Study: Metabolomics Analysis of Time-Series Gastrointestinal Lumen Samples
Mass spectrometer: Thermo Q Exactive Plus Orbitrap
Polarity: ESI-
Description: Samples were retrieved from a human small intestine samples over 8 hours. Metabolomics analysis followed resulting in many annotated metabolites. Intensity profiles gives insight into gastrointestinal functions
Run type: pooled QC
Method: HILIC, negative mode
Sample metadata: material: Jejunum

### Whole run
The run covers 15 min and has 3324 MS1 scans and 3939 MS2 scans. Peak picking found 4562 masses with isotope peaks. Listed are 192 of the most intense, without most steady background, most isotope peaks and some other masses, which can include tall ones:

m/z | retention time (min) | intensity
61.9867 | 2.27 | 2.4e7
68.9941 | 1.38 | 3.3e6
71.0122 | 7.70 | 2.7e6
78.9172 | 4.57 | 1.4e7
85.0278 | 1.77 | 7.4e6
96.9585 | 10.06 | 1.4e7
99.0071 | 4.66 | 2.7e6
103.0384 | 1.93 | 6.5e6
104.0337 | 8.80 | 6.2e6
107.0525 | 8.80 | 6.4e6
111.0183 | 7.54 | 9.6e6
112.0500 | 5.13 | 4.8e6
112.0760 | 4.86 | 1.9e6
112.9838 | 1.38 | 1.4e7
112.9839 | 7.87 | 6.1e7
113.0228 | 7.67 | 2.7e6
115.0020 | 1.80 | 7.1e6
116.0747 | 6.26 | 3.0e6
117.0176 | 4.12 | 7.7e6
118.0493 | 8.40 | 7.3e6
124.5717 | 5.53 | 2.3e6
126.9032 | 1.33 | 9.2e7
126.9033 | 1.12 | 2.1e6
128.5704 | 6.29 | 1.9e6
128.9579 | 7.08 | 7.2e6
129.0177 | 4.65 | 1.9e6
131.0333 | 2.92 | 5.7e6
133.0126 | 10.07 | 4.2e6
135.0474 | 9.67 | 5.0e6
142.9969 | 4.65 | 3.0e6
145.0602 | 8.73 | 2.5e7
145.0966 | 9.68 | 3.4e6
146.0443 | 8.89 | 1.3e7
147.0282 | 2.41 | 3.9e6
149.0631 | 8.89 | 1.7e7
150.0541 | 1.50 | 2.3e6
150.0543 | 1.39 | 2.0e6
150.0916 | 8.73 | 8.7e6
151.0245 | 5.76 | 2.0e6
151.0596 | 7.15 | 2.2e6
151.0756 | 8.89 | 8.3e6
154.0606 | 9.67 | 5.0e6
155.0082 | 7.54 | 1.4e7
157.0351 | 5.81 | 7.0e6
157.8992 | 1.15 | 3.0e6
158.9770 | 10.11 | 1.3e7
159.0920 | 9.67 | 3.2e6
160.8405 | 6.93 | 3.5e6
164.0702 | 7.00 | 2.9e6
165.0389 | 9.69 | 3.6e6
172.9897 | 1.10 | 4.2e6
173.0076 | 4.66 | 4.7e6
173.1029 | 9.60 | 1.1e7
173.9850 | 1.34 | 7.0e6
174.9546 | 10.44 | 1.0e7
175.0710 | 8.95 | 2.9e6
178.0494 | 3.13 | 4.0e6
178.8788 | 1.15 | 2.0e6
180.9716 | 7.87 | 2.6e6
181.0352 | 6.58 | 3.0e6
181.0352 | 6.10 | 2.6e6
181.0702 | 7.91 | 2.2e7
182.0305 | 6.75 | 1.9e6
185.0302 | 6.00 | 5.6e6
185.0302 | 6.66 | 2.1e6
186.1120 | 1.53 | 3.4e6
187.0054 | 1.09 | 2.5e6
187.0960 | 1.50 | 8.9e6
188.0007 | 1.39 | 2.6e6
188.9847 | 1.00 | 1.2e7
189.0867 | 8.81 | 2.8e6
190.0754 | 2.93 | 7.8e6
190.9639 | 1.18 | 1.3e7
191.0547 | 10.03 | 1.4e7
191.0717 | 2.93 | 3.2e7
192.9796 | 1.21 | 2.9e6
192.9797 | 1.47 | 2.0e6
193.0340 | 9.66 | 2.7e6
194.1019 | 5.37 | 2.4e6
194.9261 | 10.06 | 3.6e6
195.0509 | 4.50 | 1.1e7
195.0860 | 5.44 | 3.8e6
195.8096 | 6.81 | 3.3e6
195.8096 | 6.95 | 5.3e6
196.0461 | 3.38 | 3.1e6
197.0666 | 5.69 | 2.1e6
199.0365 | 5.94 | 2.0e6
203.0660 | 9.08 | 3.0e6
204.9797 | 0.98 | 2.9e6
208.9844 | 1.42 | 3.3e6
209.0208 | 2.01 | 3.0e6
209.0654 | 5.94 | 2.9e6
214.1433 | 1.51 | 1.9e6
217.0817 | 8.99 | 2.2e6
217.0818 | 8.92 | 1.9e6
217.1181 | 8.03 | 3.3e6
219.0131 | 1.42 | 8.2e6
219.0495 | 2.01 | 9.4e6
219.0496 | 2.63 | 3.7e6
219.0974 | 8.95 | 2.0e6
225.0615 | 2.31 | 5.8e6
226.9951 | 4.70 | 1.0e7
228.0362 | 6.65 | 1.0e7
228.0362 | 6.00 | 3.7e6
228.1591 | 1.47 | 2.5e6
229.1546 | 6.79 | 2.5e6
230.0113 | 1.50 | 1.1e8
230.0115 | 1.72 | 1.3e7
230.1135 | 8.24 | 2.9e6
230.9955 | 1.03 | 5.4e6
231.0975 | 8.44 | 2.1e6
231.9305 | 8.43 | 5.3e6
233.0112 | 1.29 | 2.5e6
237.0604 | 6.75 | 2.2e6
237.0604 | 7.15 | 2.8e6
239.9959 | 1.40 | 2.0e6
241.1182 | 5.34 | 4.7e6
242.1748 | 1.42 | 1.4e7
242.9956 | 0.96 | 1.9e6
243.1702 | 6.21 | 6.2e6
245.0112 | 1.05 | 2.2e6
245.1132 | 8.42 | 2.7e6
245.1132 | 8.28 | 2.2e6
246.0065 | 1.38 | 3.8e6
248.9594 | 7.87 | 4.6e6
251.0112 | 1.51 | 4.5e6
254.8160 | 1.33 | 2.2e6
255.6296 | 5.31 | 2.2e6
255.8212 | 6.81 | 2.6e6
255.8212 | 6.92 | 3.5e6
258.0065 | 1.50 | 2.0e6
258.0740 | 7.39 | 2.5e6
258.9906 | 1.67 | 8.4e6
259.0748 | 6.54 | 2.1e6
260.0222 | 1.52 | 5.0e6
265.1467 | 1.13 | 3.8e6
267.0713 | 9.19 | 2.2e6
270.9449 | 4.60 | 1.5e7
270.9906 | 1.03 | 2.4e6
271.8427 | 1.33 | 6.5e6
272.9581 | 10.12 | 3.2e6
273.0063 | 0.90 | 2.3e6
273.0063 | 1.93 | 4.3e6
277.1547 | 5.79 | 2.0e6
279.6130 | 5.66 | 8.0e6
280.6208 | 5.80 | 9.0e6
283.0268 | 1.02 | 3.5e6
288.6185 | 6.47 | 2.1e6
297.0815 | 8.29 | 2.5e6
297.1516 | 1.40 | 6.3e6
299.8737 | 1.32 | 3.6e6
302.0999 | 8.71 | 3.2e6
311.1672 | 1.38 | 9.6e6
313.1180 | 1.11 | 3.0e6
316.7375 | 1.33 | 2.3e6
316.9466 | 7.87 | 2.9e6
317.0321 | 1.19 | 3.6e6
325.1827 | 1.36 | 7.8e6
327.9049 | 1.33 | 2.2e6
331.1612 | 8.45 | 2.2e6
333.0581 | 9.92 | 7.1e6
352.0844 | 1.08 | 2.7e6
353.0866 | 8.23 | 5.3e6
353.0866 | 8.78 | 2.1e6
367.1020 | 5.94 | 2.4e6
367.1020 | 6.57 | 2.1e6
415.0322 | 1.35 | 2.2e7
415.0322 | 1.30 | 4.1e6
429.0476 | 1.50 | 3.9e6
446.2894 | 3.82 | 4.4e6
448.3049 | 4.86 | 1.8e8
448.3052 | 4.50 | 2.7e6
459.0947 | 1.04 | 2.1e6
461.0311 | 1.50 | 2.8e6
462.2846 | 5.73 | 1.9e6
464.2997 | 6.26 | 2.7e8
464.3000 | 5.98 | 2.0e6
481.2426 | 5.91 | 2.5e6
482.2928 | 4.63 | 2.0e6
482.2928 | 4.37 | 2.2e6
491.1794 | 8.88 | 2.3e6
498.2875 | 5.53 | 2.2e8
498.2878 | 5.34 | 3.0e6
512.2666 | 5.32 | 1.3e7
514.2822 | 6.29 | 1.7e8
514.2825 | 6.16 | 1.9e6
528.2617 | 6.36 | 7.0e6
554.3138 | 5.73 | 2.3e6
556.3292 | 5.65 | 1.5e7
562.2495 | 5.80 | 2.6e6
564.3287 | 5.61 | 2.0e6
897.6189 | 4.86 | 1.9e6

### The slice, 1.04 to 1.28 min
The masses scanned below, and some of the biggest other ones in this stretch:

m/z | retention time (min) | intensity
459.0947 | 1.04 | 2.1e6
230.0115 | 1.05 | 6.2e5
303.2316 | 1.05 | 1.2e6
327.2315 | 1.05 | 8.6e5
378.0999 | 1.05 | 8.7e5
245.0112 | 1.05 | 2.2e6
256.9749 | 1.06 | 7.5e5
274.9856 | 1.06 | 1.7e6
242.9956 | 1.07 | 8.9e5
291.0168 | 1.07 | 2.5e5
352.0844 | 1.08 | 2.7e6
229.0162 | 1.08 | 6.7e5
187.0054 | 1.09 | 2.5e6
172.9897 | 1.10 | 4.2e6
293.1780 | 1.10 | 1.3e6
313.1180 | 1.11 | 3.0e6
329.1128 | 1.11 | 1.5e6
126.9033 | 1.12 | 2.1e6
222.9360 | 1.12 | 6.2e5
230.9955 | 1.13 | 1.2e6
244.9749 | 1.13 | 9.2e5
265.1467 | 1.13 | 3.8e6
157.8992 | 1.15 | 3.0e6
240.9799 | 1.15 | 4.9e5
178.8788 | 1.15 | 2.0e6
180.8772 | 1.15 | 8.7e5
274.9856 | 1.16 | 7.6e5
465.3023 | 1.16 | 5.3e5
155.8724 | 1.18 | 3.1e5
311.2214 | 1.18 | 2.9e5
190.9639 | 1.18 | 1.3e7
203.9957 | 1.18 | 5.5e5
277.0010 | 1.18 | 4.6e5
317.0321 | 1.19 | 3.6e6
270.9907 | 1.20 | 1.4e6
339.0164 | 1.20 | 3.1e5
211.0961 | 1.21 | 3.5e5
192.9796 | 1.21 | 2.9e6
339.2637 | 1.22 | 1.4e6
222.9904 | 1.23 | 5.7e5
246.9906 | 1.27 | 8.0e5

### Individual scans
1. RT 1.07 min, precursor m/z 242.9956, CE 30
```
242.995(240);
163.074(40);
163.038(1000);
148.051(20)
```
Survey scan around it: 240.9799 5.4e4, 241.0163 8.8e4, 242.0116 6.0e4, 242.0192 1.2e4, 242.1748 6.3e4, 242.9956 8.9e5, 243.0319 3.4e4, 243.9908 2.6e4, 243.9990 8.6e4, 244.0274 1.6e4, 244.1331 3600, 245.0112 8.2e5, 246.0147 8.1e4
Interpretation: C9H7O6S-; most likely C9H8O6S as [M-H]-. No structure assigned.
Annotated peaks: 242.995 C9H7O6S- precursor; 163.038 C9H7O3- (SO3 lost)
Candidates for C9H8O6S [M-H]-, with the chance of each: 4-Hydroxycinnamic acid sulfate, O=C(O)C=Cc1ccc(OS(=O)(=O)O)cc1: 0.22; none of these: 0.78

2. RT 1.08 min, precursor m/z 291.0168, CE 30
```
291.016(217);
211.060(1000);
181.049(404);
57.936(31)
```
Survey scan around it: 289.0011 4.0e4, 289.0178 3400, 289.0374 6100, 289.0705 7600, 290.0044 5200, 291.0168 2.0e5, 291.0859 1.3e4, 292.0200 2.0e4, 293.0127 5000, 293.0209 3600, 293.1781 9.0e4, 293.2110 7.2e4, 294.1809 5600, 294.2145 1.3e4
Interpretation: Best ion formula, uncertain: C10H11O8S-.
Annotated peaks: 291.016 C10H11O8S- precursor; 211.060 C10H11O5- (SO3 lost); 181.049 C9H9O4-

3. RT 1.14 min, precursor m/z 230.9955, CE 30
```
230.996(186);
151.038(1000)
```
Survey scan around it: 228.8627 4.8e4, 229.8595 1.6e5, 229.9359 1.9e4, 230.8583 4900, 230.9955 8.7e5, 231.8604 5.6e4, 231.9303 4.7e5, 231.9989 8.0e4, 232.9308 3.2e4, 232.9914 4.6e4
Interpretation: C8H7O6S-; most likely C8H8O6S as [M-H]-. No structure assigned. This scan alone may not settle the call.
Annotated peaks: 230.996 C8H7O6S- precursor; 151.038 C8H7O3- (SO3 lost)
Candidates for C8H8O6S [M-H]-, with the chance of each: [(E)-2-(3,4-dihydroxyphenyl)ethenyl] hydrogen sulfate, O=S(=O)(O)OC=Cc1ccc(O)c(O)c1: 0.10; 2-(2,3-dihydroxyphenyl)ethenyl hydrogen sulfate, O=S(=O)(O)OC=Cc1cccc(O)c1O: 0.06; 2,4-Dihydroxyacetophenone 5-sulfate, CC(=O)c1ccc(O)cc1OS(=O)(=O)O: 0.04; none of these: 0.80

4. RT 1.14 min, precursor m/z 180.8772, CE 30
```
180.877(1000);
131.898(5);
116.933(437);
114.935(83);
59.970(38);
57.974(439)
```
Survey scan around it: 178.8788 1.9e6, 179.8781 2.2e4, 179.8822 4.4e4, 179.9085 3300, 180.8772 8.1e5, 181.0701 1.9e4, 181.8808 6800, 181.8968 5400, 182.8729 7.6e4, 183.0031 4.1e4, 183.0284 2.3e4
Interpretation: Likely inorganic or metal-containing ion.

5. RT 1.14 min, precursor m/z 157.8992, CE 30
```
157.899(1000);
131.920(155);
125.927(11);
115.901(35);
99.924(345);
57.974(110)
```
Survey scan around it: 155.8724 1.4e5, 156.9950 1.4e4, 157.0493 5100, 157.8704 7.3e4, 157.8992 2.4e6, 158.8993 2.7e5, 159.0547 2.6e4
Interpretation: Likely inorganic or metal-containing ion.

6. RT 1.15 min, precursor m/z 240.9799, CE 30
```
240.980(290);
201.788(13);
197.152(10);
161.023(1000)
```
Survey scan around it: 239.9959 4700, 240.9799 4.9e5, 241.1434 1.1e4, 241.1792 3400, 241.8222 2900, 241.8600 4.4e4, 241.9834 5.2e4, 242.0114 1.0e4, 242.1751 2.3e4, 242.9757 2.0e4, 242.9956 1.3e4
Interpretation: Tentatively Umbelliferone sulfate, O=c1ccc2ccc(OS(=O)(=O)O)cc2o1 or a related isomer (C9H6O6S, [M-H]-).
Annotated peaks: 240.980 C9H5O6S- precursor; 161.023 C9H5O3- (SO3 lost)
Candidates for C9H6O6S [M-H]-, with the chance of each: Umbelliferone sulfate, O=c1ccc2ccc(OS(=O)(=O)O)cc2o1: 0.43; none of these: 0.57

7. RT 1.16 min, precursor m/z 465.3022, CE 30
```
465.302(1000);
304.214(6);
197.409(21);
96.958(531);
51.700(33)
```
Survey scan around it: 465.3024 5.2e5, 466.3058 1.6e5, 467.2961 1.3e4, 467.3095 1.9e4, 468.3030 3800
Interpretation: C27H45O4S-; most likely C27H46O4S as [M-H]-. No structure assigned. Class: Steroids and steroid derivatives. This scan alone may not settle the call.
Annotated peaks: 465.302 C27H45O4S- precursor; 96.958 HO4S-
Candidates for C27H46O4S [M-H]-, with the chance of each: cholesterol sulfate, CC(C)CCCC(C)C1CCC2C3CC=C4CC(OS(=O)(=O)O)CCC4(C)C3CCC12C: 0.35; CC(CCC(C)(C)C)C1CCC2C3CC=C4CC(OS(=O)(=O)O)CCC4(C)C3CCC12C: 0.10; CC(C)CCCC(C)C1CC2C3CC=C4CC(OS(=O)(=O)O)CCC4(C)C3CCC2(C)C1: 0.09; CC(C)CCCC(C)C1CCC2C3CC=C4CCCC(OS(=O)(=O)O)C4(C)C3CCC12C: 0.06; CCCCCCCCC1CCC2C3CC=C4CC(OS(=O)(=O)O)CCC4(C)C3CCC12C: 0.04; none of these: 0.36

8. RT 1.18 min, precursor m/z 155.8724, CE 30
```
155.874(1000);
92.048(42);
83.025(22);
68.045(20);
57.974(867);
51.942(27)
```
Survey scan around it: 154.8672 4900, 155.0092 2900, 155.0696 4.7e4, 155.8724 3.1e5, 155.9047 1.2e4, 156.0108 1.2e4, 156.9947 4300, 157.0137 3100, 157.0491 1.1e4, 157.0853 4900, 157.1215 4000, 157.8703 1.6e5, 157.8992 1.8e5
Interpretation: Likely inorganic or metal-containing ion.

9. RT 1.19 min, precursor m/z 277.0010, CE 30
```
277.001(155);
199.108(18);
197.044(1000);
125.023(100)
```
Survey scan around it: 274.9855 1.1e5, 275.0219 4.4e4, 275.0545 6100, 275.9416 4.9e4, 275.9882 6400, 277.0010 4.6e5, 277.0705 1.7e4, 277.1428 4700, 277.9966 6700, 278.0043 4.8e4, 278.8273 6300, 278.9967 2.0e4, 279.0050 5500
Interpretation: C9H9O8S-; most likely C9H10O8S as [M-H]-. No structure assigned.
Annotated peaks: 277.001 C9H9O8S- precursor; 197.044 C9H9O5- (SO3 lost); 125.023 C6H5O3-
Candidates for C9H10O8S [M-H]-, with the chance of each: Ethyl gallate 3-sulfate, CCOC(=O)c1cc(O)c(O)c(OS(=O)(=O)O)c1: 0.12; 2-hydroxy-3-[4-hydroxy-3-(sulfooxy)phenyl]propanoic acid, O=C(O)C(O)Cc1ccc(O)c(OS(=O)(=O)O)c1: 0.05; none of these: 0.83

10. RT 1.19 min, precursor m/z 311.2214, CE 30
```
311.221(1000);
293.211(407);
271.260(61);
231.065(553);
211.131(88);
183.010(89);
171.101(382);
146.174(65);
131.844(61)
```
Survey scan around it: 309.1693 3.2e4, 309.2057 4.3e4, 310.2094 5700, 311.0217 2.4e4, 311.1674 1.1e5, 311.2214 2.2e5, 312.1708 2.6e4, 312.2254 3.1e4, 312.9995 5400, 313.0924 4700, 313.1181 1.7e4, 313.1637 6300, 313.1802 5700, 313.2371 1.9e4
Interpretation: Composition C18H31O4-; not identified further.
Annotated peaks: 311.221 C18H31O4- precursor; 293.211 C18H29O3- (H2O lost); 211.131 C12H19O3-; 171.101 C9H15O3-

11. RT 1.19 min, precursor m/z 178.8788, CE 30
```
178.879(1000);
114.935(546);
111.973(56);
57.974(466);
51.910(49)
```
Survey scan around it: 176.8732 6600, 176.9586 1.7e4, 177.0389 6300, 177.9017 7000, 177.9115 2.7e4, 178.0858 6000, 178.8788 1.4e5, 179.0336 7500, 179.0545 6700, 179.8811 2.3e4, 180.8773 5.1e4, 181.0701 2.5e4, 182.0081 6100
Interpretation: Likely inorganic or metal-containing ion.

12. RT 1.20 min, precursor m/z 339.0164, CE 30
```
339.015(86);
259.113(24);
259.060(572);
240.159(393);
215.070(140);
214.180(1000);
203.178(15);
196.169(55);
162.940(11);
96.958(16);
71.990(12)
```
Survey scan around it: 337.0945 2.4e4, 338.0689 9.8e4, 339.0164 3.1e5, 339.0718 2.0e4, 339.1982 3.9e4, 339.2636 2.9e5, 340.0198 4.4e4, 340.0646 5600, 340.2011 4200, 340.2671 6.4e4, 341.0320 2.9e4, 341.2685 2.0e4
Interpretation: C14H11O8S-; most likely C14H12O8S as [M-H]-. No structure assigned. Some main peaks are unassigned, so the spectrum may be mixed. The spectrum may be mixed.

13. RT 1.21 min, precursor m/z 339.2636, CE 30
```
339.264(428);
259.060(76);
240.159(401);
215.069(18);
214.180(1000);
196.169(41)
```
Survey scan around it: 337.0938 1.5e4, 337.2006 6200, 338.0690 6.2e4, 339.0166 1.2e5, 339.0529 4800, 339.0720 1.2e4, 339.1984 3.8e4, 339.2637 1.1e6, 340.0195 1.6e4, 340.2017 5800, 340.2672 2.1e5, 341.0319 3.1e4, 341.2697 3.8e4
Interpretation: [M-H]- of C19H36N2O3; probably CUDA (internal standard), O=C(O)CCCCCCCCCCCNC(=O)NC1CCCCC1 or a near isomer.
Annotated peaks: 339.264 C19H35N2O3- precursor; 240.159 C13H22NO3- (C6H13N lost); 214.180 C12H24NO2-; 196.169 C12H22NO-

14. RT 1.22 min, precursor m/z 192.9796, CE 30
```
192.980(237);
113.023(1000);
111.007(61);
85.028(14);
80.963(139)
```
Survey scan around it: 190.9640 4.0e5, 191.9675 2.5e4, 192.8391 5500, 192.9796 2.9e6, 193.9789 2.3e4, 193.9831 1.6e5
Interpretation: Best ion formula, uncertain: C5H5O6S-.
Annotated peaks: 192.980 C5H5O6S- precursor; 113.023 C5H5O3- (SO3 lost); 111.007 C5H3O3- (H2O3S lost); 80.963 HO3S-

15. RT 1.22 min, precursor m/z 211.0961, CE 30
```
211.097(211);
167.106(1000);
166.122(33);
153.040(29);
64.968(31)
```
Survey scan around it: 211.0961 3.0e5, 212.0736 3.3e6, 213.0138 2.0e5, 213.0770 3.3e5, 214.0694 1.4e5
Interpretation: C11H15O4-; most likely C11H16O4 as [M-H]-. No structure assigned.
Annotated peaks: 211.097 C11H15O4- precursor; 167.106 C10H15O2- (CO2 lost)

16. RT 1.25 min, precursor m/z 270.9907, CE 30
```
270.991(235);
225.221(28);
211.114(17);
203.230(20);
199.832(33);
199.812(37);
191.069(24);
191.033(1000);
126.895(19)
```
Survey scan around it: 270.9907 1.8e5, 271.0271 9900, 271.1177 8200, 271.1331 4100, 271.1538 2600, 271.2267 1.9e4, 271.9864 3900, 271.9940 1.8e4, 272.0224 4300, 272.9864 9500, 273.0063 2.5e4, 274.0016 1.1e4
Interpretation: Composition C10H7O7S-; not identified further. This scan alone may not settle the call.
Annotated peaks: 270.991 C10H7O7S- precursor; 191.033 C10H7O4- (SO3 lost)

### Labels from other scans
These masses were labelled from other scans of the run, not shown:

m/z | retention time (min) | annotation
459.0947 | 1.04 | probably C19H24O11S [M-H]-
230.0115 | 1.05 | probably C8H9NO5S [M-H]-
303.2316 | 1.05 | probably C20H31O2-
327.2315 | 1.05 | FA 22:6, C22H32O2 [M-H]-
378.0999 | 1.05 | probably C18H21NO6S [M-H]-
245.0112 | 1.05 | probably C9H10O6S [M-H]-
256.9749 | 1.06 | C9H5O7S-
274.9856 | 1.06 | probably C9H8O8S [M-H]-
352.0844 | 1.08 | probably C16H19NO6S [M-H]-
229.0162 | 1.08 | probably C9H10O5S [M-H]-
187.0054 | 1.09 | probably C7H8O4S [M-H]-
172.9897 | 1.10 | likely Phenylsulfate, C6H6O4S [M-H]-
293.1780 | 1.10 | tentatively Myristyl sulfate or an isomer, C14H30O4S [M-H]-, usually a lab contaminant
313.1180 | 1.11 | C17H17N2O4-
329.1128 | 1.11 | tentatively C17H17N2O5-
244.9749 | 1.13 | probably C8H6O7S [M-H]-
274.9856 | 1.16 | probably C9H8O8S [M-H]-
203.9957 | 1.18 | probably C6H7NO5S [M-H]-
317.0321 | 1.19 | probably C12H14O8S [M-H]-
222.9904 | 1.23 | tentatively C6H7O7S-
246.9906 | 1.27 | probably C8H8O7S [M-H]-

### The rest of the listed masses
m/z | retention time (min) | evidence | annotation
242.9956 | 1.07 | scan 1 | probably C9H8O6S [M-H]-
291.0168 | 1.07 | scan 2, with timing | probably [M+HCOO]- of the molecule that gives 245.0112 (C9H10O6S)
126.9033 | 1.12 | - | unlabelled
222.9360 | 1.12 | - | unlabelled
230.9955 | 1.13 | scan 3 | probably C8H8O6S [M-H]-
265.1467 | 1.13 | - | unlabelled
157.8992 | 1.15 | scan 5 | probably an inorganic or metal-containing ion
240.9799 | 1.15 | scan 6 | tentatively Umbelliferone sulfate or an isomer, C9H6O6S [M-H]-
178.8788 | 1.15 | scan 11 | probably an inorganic or metal-containing ion
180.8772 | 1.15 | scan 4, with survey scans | probably an isotope peak of 178.8788
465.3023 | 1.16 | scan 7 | probably C27H46O4S [M-H]-
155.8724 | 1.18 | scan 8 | probably an inorganic or metal-containing ion
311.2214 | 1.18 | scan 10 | C18H31O4-
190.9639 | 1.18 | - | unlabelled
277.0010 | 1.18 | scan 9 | probably C9H10O8S [M-H]-
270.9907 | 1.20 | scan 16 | probably C10H7O7S-
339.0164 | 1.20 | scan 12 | probably C14H12O8S [M-H]- (the spectrum may be mixed)
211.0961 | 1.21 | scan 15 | probably C11H16O4 [M-H]-
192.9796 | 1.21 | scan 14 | tentatively C5H5O6S-
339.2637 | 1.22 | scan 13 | likely CUDA (internal standard) or an isomer, C19H36N2O3 [M-H]-, often an added standard

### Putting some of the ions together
- At 1.05 min, 2 masses probably come from one molecule, C9H10O6S: 245.0112 [M-H]- and 291.0168 [M+HCOO]-.